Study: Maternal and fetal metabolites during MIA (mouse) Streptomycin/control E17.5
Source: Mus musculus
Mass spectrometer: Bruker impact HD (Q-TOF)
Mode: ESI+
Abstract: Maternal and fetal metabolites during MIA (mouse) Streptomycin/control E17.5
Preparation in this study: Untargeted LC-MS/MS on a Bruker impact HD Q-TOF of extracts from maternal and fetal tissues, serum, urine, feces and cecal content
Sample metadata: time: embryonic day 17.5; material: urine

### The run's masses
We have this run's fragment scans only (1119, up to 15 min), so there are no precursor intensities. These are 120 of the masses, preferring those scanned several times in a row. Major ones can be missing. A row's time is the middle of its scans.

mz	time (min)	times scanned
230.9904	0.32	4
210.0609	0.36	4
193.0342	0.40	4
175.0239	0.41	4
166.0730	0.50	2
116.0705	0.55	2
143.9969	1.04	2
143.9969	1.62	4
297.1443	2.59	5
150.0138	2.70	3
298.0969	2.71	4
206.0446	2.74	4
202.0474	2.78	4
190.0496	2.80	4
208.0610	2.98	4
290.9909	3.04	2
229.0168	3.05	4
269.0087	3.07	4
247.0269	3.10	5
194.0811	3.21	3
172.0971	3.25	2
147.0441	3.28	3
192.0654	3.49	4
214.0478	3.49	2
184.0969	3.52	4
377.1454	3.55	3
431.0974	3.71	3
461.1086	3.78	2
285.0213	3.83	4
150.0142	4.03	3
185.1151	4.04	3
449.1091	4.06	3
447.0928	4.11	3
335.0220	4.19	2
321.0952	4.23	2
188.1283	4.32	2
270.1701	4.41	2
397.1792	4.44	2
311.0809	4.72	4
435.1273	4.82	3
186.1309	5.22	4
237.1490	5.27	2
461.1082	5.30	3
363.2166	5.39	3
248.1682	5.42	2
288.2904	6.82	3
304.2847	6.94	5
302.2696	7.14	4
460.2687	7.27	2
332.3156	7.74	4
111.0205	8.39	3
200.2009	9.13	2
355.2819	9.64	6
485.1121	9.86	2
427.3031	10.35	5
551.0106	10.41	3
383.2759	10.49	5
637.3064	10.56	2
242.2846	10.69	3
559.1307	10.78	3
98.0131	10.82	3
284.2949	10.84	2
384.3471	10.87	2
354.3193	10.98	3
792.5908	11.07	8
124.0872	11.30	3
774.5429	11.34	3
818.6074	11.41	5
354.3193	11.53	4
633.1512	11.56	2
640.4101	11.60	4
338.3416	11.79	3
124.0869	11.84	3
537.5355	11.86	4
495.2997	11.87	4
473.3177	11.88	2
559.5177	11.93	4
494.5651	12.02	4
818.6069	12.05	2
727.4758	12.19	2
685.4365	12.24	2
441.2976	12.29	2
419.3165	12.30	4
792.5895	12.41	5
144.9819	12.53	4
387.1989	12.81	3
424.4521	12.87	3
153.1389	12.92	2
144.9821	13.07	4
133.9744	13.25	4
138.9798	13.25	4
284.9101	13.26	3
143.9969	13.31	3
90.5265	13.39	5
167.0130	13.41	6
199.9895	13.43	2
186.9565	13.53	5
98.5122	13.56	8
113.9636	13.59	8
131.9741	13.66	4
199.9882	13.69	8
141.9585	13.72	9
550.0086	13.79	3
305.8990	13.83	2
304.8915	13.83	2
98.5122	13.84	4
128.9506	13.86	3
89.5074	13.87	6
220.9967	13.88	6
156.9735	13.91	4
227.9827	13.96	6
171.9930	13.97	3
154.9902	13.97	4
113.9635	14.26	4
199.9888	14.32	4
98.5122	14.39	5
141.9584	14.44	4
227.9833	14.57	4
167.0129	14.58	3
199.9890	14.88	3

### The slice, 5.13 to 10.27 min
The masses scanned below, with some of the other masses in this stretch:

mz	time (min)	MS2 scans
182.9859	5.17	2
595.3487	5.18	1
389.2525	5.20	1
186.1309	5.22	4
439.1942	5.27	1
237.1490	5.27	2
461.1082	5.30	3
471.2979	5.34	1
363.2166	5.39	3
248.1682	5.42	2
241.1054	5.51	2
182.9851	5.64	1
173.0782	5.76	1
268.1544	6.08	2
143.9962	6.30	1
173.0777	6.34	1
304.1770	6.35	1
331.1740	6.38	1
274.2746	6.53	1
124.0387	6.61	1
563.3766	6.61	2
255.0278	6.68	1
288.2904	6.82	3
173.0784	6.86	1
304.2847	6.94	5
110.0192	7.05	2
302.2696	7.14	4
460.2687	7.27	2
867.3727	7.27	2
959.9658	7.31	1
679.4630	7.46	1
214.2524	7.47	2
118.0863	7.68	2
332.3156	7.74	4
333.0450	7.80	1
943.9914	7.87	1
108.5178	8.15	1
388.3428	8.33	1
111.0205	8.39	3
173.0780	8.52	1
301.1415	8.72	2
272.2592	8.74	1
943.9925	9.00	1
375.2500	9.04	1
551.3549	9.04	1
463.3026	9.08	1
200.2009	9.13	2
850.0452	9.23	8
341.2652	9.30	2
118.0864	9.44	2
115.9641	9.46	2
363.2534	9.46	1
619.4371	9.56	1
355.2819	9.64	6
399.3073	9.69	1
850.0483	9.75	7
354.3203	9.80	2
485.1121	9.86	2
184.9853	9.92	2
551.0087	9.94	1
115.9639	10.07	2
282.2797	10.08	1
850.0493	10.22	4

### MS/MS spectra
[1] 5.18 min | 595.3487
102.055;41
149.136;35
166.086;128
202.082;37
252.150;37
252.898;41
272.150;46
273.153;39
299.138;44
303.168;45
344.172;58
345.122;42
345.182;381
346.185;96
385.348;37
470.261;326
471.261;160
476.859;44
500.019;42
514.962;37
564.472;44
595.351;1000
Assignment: Ion C33H47N4O6+, likely [M+H]+ of C33H46N4O6; structure open. A better scan would help confirm this.
Peak assignments: 595.351: C33H47N4O6+ (precursor) | 345.182: C19H25N2O4+ | 345.122: C16H17N4O5+ | 303.168: C12H23N4O5+ | 272.150: C13H22NO5+ | 252.150: C16H18N3+ | 202.082: C7H12N3O4+ | 166.086: C9H12NO2+ | 102.055: C4H8NO2+

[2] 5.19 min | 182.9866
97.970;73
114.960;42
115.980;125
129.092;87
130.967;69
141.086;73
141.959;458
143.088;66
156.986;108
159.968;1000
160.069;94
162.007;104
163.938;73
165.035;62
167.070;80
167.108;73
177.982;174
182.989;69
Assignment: Reads as inorganic or metal-containing ion.

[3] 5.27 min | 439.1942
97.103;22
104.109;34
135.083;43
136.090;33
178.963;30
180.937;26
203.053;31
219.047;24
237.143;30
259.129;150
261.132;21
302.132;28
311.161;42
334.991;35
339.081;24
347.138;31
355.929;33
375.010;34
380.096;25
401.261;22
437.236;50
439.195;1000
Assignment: Ion formula probably C20H32NaO9+.

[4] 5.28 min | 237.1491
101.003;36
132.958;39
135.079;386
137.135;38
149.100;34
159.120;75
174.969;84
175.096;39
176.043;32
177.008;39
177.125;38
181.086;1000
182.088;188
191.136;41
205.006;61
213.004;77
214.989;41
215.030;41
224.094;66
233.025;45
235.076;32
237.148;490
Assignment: Ion formula probably C14H21O3+. The call may need more than this one scan.
Peak assignments: 237.148: C14H21O3+ (precursor) | 181.086: C10H13O3+

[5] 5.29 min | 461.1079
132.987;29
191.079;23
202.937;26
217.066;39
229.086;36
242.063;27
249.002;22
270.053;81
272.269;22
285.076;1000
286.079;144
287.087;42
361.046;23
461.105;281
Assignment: Ion C22H21O11+, likely [M+H]+ of C22H20O11; structure open. A better scan would help confirm this.
Peak assignments: 461.105: C22H21O11+ (precursor) | 285.076: C16H13O5+

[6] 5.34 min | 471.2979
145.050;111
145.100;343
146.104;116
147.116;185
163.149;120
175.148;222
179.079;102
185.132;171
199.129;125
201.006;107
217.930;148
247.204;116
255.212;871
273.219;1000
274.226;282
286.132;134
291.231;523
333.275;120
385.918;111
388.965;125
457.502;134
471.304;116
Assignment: Ion formula probably C25H43O8+. A better scan would help confirm this.

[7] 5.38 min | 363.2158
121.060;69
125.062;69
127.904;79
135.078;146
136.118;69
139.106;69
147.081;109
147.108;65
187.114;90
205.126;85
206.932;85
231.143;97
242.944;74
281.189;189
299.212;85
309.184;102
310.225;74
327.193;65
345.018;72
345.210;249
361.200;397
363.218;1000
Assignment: Ion C21H31O5+, likely [M+H]+ of C21H30O5; structure open.

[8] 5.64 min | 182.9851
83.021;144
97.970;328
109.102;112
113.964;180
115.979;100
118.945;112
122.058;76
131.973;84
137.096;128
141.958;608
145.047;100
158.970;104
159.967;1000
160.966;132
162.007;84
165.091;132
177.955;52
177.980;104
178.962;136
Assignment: Reads as inorganic or metal-containing ion.

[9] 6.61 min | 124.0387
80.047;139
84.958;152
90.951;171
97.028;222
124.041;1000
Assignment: Ion formula probably C6H6NO2+.

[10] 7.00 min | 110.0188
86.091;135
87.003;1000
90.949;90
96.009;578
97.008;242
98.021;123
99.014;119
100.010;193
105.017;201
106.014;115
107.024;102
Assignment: Formula: undetermined. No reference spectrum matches.

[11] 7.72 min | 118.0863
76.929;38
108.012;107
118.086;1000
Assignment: Ion formula probably C5H12NO2+. A better scan would help confirm this.

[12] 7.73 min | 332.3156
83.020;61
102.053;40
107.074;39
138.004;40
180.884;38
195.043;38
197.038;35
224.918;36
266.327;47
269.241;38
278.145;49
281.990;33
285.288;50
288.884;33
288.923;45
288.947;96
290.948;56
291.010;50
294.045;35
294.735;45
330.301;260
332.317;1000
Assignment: Ion formula C19H42NO3+; adduct and structure open. A better scan would help confirm this.

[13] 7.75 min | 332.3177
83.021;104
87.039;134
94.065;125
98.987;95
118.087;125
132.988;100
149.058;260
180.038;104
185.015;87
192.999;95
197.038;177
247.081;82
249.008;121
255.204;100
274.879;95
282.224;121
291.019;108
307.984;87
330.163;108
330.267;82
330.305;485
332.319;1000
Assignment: Ion formula probably C19H42NO3+. A better scan would help confirm this. Much of the strong signal is not assigned to this ion.

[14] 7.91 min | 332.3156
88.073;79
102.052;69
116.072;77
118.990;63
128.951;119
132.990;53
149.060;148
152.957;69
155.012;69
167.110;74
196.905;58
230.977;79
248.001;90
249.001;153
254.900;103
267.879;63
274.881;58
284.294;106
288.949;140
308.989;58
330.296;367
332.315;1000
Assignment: Ion formula probably C19H42NO3+. A better scan would help confirm this.

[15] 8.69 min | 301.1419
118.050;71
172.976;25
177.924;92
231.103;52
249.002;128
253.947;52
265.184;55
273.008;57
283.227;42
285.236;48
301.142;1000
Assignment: Ion formula C16H22NaO4+; adduct and structure open. Another ion of the same compound would help confirm this.

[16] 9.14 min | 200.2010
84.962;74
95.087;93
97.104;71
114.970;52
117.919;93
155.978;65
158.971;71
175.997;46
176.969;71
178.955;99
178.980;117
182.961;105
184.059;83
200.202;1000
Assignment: Ion formula probably C12H26NO+. A better scan would help confirm this.

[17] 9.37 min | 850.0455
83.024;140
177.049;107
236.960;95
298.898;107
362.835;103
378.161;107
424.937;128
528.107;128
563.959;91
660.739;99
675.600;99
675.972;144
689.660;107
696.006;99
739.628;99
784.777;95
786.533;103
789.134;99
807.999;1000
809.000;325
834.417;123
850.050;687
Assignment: Precursor loses C3H6 to 807.999. Formula: undetermined. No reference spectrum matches.

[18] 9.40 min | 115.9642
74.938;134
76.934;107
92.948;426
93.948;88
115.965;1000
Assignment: Reads as inorganic or metal-containing ion. A better scan would help confirm this.

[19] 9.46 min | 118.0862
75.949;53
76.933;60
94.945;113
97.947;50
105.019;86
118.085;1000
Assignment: Ion formula C5H12NO2+; adduct and structure open.

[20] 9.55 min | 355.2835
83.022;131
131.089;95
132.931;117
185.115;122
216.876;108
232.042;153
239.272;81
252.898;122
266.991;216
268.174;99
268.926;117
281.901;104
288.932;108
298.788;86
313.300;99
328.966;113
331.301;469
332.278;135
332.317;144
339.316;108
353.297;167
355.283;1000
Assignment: Ion formula C21H39O4+; adduct and structure open. A better scan would help confirm this. Much of the strong signal is not assigned to this ion.

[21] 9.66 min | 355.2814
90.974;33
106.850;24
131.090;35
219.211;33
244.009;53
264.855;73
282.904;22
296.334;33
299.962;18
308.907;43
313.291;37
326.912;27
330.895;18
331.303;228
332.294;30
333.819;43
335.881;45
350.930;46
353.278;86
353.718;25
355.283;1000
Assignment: Ion formula probably C21H39O4+. A better scan would help confirm this.

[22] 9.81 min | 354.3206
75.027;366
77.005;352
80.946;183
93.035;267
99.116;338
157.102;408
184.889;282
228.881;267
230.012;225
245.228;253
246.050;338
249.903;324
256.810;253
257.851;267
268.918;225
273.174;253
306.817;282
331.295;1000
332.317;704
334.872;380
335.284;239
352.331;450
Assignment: Formula: undetermined. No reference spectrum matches.

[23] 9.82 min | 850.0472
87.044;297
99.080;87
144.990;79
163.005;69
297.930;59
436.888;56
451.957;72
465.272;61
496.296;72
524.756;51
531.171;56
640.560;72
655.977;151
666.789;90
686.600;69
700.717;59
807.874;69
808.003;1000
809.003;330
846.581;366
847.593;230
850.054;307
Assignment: Precursor loses C3H6 to 808.003. Formula: undetermined. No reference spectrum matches.

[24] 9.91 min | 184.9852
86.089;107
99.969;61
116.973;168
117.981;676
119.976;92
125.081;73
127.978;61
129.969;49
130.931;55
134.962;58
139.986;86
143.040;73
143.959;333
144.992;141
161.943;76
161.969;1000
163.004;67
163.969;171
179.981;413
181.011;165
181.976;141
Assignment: Reads as inorganic or metal-containing ion.

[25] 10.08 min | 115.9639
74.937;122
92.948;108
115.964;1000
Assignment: Reads as inorganic or metal-containing ion. A better scan would help confirm this.

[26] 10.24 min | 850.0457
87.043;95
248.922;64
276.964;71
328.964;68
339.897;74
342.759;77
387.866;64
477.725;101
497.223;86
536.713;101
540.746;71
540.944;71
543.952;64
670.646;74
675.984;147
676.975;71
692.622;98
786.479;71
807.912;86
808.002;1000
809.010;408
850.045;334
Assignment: Precursor loses C3H6 to 808.002. Formula: undetermined. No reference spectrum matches.

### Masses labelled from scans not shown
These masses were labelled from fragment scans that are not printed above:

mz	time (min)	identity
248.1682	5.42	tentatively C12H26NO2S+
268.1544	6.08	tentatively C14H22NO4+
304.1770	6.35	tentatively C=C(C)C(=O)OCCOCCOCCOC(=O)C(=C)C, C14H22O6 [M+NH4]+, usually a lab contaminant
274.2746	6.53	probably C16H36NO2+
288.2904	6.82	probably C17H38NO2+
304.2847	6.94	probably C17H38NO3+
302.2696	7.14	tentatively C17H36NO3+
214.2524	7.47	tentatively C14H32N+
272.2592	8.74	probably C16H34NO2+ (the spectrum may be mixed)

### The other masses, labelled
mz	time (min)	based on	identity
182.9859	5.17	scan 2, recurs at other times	probably an inorganic or metal-containing ion (perhaps background, or a peak's tail)
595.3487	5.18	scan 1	probably C33H46N4O6 [M+H]+
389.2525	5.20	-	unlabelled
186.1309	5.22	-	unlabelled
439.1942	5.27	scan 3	tentatively C20H32NaO9+
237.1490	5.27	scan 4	tentatively C14H21O3+
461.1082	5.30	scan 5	probably C22H20O11 [M+H]+
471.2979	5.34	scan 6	tentatively C25H43O8+
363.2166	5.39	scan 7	probably C21H30O5 [M+H]+
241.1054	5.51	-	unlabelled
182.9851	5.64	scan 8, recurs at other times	probably an inorganic or metal-containing ion (perhaps background, or a peak's tail)
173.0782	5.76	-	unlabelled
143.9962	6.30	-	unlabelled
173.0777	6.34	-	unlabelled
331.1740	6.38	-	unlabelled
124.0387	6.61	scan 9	tentatively C6H6NO2+
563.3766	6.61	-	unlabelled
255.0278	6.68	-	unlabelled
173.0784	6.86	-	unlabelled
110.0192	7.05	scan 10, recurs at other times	unlabelled (perhaps background, or a peak's tail)
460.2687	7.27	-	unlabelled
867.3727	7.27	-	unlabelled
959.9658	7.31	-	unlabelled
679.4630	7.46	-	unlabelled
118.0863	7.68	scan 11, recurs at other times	tentatively C5H12NO2+ (perhaps background, or a peak's tail)
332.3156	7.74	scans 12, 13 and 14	probably C19H42NO3+
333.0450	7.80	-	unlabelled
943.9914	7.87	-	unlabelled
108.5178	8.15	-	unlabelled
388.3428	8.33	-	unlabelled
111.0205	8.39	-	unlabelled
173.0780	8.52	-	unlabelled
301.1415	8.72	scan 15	probably C16H22NaO4+
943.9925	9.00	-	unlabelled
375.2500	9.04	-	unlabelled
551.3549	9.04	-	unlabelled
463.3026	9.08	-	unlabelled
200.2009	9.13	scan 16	tentatively C12H26NO+
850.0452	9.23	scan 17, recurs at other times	unlabelled (perhaps background, or a peak's tail)
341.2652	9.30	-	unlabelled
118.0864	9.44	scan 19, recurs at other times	probably C5H12NO2+ (perhaps background, or a peak's tail)
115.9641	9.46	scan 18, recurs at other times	probably an inorganic or metal-containing ion (perhaps background, or a peak's tail)
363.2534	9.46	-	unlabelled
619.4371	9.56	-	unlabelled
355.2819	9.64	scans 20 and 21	probably C21H39O4+ (the spectrum may be mixed)
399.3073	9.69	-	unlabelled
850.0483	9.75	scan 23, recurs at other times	unlabelled (perhaps background, or a peak's tail)
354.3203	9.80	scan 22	unlabelled
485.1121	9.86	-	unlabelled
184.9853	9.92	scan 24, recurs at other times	probably an inorganic or metal-containing ion (perhaps background, or a peak's tail)
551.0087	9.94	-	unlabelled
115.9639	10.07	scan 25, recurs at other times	probably an inorganic or metal-containing ion (perhaps background, or a peak's tail)
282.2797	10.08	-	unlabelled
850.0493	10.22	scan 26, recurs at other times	unlabelled (perhaps background, or a peak's tail)